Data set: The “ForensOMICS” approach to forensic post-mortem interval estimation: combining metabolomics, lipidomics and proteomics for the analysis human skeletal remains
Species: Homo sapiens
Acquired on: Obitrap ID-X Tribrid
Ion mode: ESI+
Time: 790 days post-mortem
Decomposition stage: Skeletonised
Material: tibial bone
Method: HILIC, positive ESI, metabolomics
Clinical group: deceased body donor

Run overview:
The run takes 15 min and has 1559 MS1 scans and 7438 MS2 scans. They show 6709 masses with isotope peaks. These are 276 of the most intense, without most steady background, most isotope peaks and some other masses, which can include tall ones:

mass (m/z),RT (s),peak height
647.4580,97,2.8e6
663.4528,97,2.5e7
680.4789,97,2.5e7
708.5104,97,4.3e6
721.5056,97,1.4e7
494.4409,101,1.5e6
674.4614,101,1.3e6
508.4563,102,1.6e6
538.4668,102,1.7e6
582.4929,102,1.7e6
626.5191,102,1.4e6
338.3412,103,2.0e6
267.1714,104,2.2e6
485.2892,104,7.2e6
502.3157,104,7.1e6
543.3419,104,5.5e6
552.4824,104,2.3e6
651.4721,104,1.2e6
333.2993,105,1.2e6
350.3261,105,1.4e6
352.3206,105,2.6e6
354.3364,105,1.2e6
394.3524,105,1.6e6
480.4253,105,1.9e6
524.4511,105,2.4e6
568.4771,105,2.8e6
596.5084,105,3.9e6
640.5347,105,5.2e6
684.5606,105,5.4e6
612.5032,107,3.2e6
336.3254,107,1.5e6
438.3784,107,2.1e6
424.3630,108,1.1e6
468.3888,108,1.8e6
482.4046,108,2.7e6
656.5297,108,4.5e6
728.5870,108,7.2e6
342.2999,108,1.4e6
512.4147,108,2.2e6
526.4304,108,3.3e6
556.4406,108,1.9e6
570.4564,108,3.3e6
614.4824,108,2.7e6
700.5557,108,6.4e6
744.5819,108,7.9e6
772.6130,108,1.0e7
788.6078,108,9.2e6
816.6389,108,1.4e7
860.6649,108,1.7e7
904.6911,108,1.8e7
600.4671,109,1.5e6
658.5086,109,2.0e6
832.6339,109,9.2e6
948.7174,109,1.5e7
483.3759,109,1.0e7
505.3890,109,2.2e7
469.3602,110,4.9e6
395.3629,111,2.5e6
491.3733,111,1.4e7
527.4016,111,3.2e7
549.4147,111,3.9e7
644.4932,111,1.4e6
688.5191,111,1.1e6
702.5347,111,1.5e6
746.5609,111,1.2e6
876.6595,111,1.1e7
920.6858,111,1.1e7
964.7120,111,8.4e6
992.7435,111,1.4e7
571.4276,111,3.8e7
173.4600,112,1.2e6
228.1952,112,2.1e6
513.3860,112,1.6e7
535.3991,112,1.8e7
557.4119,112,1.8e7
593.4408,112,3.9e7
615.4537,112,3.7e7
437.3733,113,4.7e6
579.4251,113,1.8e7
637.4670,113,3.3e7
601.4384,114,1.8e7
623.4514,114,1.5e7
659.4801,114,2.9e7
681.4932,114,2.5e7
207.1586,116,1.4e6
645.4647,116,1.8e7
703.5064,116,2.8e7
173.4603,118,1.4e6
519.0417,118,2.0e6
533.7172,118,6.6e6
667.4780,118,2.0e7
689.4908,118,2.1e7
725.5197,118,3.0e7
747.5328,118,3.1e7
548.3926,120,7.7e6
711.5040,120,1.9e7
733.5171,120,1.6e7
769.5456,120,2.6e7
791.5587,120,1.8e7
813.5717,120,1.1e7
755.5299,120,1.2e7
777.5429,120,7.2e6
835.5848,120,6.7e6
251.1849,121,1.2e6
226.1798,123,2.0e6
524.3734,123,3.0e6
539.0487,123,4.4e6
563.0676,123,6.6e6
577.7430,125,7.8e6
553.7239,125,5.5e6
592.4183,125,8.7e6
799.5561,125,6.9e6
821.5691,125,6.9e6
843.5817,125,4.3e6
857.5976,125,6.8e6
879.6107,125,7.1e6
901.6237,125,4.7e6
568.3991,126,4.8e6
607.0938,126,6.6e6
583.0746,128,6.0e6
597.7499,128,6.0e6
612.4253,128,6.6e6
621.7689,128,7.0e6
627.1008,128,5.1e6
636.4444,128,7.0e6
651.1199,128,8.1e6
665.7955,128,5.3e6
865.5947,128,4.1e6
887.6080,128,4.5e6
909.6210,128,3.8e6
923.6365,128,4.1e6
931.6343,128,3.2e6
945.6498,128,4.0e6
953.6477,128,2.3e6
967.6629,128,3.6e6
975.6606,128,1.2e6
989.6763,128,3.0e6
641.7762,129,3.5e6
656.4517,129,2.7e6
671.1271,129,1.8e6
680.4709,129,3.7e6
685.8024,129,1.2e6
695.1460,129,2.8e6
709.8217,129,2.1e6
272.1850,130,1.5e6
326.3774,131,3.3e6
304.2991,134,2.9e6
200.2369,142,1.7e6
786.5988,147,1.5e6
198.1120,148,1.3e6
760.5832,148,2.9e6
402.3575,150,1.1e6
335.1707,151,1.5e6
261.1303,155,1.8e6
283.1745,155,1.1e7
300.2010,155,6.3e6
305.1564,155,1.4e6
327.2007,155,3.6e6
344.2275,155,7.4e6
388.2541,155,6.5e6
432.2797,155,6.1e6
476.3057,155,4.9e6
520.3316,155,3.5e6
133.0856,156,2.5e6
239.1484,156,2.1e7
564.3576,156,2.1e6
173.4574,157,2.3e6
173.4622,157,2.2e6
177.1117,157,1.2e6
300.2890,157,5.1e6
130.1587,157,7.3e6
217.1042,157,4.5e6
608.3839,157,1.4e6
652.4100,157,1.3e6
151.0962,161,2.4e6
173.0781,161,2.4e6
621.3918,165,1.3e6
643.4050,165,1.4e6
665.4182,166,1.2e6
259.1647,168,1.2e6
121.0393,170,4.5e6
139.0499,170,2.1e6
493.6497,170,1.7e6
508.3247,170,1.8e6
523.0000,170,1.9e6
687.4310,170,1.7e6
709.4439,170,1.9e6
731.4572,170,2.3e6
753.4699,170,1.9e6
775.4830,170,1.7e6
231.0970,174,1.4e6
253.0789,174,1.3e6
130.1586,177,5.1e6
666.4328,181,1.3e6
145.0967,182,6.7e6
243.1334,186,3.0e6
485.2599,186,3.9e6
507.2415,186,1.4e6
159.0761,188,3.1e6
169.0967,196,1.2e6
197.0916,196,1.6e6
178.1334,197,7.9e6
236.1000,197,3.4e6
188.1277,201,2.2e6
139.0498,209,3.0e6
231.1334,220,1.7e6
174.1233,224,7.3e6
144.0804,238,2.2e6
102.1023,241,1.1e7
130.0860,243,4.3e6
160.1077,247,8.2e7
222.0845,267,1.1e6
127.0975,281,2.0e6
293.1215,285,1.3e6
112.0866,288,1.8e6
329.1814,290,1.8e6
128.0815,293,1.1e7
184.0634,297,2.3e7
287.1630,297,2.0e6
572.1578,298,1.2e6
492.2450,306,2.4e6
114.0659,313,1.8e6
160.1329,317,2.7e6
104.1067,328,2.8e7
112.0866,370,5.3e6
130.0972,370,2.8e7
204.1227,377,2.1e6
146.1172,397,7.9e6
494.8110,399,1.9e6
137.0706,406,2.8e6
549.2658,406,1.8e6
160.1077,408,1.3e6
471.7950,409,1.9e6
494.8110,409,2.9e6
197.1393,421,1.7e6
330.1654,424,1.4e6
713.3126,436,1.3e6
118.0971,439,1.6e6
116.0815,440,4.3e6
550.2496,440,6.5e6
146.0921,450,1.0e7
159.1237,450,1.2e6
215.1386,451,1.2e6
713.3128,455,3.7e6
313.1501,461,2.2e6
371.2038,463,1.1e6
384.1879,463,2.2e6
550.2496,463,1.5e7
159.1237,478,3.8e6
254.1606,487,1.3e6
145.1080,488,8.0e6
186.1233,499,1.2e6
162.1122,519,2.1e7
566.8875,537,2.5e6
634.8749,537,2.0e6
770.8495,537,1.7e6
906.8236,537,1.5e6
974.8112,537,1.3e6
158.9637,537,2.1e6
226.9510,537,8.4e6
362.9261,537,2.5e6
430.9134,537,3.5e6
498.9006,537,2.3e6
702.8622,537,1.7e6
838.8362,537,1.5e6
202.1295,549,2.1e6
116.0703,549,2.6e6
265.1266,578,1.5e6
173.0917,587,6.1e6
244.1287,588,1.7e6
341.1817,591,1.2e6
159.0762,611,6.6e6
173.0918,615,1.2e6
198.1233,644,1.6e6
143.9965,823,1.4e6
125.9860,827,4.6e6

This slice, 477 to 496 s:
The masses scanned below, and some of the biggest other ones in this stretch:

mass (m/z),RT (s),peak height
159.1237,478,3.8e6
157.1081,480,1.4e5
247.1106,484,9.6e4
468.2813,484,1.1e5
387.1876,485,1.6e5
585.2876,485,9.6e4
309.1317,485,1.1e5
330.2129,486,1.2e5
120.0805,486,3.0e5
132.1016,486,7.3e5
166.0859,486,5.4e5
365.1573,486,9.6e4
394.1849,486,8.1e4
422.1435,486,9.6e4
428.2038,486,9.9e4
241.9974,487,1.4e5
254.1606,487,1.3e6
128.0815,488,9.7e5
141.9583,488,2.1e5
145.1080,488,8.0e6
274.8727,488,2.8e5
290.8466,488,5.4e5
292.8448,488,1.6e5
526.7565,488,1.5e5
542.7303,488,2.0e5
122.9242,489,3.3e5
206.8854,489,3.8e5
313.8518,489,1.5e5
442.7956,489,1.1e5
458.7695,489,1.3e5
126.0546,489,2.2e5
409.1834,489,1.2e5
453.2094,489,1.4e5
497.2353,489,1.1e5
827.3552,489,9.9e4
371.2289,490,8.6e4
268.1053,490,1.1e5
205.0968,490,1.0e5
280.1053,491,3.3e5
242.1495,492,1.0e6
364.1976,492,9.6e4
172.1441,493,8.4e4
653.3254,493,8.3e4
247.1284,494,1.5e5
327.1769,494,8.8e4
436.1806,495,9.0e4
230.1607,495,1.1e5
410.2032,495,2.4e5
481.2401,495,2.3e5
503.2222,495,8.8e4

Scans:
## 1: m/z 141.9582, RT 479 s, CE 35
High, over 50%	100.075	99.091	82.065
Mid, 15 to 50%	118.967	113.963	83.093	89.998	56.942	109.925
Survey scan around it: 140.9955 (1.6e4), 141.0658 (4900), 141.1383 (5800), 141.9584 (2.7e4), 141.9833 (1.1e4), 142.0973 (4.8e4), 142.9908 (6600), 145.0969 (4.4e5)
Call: Reads as inorganic or metal-containing ion. A better scan would help confirm this. (p = 0.78) The spectrum may be mixed.

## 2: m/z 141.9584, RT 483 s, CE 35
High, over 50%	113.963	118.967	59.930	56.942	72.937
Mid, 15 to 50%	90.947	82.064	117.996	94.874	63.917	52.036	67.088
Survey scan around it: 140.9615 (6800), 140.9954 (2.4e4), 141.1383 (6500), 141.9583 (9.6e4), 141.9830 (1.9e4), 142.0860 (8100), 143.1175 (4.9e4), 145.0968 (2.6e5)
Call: Reads as inorganic or metal-containing ion. (p = 0.80)

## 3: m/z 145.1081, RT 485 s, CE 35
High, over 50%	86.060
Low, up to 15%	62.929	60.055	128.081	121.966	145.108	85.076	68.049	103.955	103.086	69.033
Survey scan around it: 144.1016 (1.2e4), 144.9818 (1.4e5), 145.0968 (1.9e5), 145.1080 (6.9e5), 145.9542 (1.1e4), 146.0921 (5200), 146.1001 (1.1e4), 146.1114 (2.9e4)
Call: [M+H]+ of C5H12N4O, probably 4-guanidinobutanamide, NC(=O)CCCN=C(N)N. (p = 0.81).
Structure candidates for C5H12N4O [M+H]+, most likely first: 4-guanidinobutanamide, NC(=O)CCCN=C(N)N 0.81; something else 0.19
Peak formulas, by exact mass: 86.060 C4H8NO+ (*CCCC(N)=O); 128.081 C5H10N3O+ (loss of NH3); 145.108 C5H13N4O+ (precursor)

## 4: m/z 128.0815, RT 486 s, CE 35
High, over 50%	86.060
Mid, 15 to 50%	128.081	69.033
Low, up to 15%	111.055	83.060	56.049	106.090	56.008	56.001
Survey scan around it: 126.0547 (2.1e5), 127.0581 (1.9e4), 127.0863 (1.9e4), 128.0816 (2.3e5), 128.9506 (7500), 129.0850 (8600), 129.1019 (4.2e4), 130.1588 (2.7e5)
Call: Appears at about the same time as scan 3, and together they fit one molecule, C5H12N4O, as [M+H]+ there and [M+H-NH3]+ here. The ion is then C5H10N3O+.
Peak formulas, by exact mass: 69.033 C4H5O+ (loss of CH5N3); 83.060 C4H7N2+ (loss of CH3NO); 86.060 C4H8NO+ (loss of CH2N2); 111.055 C5H7N2O+ (loss of NH3); 128.081 C5H10N3O+ (precursor)

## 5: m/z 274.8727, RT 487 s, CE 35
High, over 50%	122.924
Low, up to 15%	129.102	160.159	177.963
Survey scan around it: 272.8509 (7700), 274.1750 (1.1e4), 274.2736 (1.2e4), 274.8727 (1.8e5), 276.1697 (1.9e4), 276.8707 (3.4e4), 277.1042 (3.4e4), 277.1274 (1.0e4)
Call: Reads as inorganic or metal-containing ion. (p = 0.65)

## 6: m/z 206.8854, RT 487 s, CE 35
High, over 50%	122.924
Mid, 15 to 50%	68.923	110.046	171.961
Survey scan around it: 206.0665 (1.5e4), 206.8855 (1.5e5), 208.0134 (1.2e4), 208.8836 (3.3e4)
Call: Reads as inorganic or metal-containing ion. (p = 0.65)

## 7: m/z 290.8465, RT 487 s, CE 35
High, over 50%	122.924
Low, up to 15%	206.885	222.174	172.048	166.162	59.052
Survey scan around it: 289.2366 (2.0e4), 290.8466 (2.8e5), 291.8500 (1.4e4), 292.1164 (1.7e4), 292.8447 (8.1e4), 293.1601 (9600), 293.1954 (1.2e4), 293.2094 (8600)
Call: Reads as inorganic or metal-containing ion. (p = 0.65)

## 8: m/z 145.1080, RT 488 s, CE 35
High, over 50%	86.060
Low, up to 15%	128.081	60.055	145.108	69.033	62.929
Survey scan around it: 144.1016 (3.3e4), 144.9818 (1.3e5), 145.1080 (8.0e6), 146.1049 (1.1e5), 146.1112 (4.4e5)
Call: [M+H]+ of C5H12N4O, probably 4-guanidinobutanamide, NC(=O)CCCN=C(N)N. (p = 0.82).
Structure candidates for C5H12N4O [M+H]+, most likely first: 4-guanidinobutanamide, NC(=O)CCCN=C(N)N 0.82; something else 0.18
Peak formulas, by exact mass: 86.060 C4H8NO+ (*CCCC(N)=O); 128.081 C5H10N3O+ (loss of NH3); 145.108 C5H13N4O+ (precursor)

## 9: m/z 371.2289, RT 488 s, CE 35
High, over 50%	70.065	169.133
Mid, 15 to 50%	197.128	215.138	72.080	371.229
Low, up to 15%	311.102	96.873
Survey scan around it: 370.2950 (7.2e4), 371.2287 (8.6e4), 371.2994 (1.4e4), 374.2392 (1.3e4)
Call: C17H31N4O5+; most likely C17H30N4O5 as [M+H]+. No structure assigned. (p = 0.95). Class: Polypeptides.
Structure candidates for C17H30N4O5 [M+H]+, most likely first: CC(C)C(NC(=O)C1CCCN1)C(=O)NC(C(=O)NCC(=O)O)C(C)C (in silico) 0.22; something else 0.78
Peak formulas, by exact mass: 70.065 C4H8N+; 72.080 C4H10N+; 169.133 C9H17N2O+; 197.128 C10H17N2O2+; 215.138 C10H19N2O3+; 371.229 C17H31N4O5+ (precursor)

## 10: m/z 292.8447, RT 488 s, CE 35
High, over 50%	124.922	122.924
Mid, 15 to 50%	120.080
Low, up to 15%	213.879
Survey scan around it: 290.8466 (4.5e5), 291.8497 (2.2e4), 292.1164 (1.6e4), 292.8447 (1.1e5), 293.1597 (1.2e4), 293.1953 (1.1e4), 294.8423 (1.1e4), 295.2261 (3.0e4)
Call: Reads as inorganic or metal-containing ion. (p = 0.80)

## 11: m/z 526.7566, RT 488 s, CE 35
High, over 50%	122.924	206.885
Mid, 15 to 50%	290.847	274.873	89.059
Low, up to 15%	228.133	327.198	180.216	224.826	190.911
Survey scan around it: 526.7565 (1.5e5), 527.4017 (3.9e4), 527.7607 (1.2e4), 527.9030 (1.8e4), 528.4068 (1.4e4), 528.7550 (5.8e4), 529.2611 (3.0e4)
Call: Reads as inorganic or metal-containing ion. (p = 0.80)

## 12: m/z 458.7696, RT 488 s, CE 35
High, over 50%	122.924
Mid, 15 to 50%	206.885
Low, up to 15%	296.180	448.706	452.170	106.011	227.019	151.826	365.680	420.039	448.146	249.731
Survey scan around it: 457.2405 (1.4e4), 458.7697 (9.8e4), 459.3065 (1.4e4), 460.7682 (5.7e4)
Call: Reads as inorganic or metal-containing ion. (p = 0.65)

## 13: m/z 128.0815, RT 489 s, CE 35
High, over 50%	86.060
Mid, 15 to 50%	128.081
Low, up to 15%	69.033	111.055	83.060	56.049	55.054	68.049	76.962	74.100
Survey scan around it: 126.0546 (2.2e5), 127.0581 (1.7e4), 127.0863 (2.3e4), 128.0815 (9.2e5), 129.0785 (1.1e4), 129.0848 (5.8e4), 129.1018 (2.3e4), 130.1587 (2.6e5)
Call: Comes out with scan 3, and together they fit one molecule, C5H12N4O, as [M+H]+ there and [M+H-NH3]+ here. The ion is then C5H10N3O+.
Peak formulas, by exact mass: 69.033 C4H5O+ (loss of CH5N3); 83.060 C4H7N2+ (loss of CH3NO); 86.060 C4H8NO+ (loss of CH2N2); 111.055 C5H7N2O+ (loss of NH3); 128.081 C5H10N3O+ (precursor)

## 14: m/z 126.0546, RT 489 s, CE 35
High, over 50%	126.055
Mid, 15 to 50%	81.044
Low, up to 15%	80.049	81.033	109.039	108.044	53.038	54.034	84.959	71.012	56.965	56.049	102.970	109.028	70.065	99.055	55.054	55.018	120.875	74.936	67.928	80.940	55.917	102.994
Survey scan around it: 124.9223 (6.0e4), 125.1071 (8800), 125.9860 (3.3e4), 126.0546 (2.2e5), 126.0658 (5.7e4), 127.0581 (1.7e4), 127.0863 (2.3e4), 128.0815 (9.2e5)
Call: C6H8NO2+; most likely C6H7NO2 as [M+H]+. No structure assigned.

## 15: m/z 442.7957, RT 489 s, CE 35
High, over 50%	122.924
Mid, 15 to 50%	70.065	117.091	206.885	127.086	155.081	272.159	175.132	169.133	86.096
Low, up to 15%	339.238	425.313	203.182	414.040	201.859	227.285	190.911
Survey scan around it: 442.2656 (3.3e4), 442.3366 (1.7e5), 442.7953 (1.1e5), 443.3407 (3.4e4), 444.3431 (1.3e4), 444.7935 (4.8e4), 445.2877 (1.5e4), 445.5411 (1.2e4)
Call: Reads as inorganic or metal-containing ion. A better scan would help confirm this. (p = 0.78) The spectrum may be mixed.

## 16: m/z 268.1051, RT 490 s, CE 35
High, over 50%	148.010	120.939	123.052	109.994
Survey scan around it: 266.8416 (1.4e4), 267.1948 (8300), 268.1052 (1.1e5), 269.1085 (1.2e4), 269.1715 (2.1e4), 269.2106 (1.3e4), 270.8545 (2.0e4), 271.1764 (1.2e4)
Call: Ion formula probably C10H19KN3O3+. This ion alone may not settle the call. Some main peaks are unassigned, so the spectrum may be mixed.

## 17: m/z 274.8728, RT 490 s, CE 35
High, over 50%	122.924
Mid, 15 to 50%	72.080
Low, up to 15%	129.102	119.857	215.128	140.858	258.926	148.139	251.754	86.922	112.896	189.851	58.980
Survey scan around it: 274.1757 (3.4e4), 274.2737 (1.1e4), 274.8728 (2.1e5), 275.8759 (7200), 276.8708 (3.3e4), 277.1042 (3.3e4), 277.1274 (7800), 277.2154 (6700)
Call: Reads as inorganic or metal-containing ion. (p = 0.65)

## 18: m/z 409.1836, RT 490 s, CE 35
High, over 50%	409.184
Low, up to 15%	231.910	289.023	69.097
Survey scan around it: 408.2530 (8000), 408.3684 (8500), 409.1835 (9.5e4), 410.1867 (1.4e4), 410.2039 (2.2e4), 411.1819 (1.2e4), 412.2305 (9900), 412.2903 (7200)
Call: Composition C17H30KN4O5+; not identified further. This ion alone may not settle the call.

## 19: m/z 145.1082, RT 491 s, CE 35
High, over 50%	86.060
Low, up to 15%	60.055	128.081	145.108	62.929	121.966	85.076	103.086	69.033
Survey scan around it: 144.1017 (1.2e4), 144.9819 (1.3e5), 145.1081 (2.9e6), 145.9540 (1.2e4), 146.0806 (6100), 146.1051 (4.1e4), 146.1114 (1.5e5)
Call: [M+H]+ of C5H12N4O, probably 4-guanidinobutanamide, NC(=O)CCCN=C(N)N. (p = 0.82).
Structure candidates for C5H12N4O [M+H]+, most likely first: 4-guanidinobutanamide, NC(=O)CCCN=C(N)N 0.82; something else 0.18
Peak formulas, by exact mass: 86.060 C4H8NO+ (*CCCC(N)=O); 128.081 C5H10N3O+ (loss of NH3); 145.108 C5H13N4O+ (precursor)

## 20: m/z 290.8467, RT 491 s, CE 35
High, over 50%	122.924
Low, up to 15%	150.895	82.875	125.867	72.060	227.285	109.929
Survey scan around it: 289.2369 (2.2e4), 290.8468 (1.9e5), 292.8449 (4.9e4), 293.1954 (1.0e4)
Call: Reads as inorganic or metal-containing ion. (p = 0.65)

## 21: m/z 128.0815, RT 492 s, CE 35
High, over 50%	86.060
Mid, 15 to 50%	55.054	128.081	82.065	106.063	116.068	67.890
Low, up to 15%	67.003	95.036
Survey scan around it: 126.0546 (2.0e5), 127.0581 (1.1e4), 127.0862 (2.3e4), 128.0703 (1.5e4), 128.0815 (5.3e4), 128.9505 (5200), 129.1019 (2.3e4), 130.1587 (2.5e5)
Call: Comes out with scan 3, and together they fit one molecule, C5H12N4O, as [M+H]+ there and [M+H-NH3]+ here. So this ion is probably C5H10N3O+.
Peak formulas, by exact mass: 55.054 C4H7+ (loss of CH3N3O); 86.060 C4H8NO+ (loss of CH2N2); 95.036 C5H5NO+•; 128.081 C5H10N3O+ (precursor)

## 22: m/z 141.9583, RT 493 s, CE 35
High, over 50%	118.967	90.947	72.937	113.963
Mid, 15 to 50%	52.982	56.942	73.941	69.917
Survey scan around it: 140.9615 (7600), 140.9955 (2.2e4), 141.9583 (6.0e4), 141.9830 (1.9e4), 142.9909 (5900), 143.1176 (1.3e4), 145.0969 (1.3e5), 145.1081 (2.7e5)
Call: Reads as inorganic or metal-containing ion. (p = 0.80)

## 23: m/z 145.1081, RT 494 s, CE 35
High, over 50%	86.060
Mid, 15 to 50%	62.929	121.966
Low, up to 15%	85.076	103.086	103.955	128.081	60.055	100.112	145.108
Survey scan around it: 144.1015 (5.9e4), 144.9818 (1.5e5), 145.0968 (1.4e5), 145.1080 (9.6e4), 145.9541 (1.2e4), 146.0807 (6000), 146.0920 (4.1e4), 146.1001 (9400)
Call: Tentatively 4-guanidinobutanamide, NC(=O)CCCN=C(N)N (C5H12N4O, [M+H]+). (p = 0.68) The spectrum may be mixed.
Structure candidates for C5H12N4O [M+H]+, most likely first: 4-guanidinobutanamide, NC(=O)CCCN=C(N)N 0.68; 4-(hydrazinylmethylideneamino)butanamide, NN=CNCCCC(N)=O 0.06; 2-(4-nitrosobutyl)guanidine, NC(N)=NCCCCN=O 0.03; something else 0.23
Peak formulas, by exact mass: 85.076 C4H9N2+ (loss of CH4N2O); 86.060 C4H8NO+ (loss of CH5N3); 103.086 C4H11N2O+ (loss of CH2N2); 145.108 C5H13N4O+ (precursor)

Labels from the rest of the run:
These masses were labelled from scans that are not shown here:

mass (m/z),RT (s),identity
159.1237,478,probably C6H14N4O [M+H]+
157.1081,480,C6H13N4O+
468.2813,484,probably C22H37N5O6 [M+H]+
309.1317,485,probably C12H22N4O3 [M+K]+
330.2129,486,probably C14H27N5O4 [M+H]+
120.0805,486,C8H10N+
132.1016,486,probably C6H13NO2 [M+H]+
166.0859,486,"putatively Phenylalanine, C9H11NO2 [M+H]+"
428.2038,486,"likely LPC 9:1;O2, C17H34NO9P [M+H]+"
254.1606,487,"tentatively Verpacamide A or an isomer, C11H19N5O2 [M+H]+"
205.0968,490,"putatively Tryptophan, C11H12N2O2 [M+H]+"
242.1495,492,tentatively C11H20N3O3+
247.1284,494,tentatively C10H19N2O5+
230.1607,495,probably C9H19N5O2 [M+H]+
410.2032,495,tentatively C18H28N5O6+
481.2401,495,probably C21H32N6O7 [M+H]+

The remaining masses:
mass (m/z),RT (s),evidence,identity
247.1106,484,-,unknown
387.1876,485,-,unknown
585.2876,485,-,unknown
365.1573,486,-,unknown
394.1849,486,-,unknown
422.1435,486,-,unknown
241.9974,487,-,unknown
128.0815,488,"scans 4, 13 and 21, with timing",probably [M+H-NH3]+ of the molecule that gives 145.1080 (likely 4-guanidinobutanamide)
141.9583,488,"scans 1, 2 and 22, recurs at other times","probably an inorganic or metal-containing ion (perhaps background, or a peak's tail)"
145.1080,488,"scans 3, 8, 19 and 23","likely 4-guanidinobutanamide, C5H12N4O [M+H]+"
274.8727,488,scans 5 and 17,probably an inorganic or metal-containing ion
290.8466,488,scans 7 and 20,probably an inorganic or metal-containing ion
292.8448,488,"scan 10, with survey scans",probably an isotope peak of 290.8466
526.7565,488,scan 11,probably an inorganic or metal-containing ion
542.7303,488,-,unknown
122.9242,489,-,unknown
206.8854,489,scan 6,probably an inorganic or metal-containing ion
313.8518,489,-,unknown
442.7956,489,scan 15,probably an inorganic or metal-containing ion
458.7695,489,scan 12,probably an inorganic or metal-containing ion
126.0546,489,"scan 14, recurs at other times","probably C6H7NO2 [M+H]+ (perhaps background, or a peak's tail)"
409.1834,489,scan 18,probably C17H30KN4O5+
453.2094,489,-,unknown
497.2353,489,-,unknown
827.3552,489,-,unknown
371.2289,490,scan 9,probably C17H30N4O5 [M+H]+
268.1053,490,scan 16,tentatively C10H19KN3O3+ (the spectrum may be mixed)
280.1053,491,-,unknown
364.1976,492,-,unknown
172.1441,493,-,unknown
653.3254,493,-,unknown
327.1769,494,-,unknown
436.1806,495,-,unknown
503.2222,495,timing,probably [M+Na]+ of the molecule that gives 481.2401 (C21H32N6O7)

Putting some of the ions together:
- At 488 s, 2 masses probably come from one molecule, likely 4-guanidinobutanamide (C5H12N4O): 145.1080 [M+H]+ and 128.0815 [M+H-NH3]+.
- At 495 s, 2 masses probably come from one molecule, C21H32N6O7: 481.2401 [M+H]+ and 503.2222 [M+Na]+.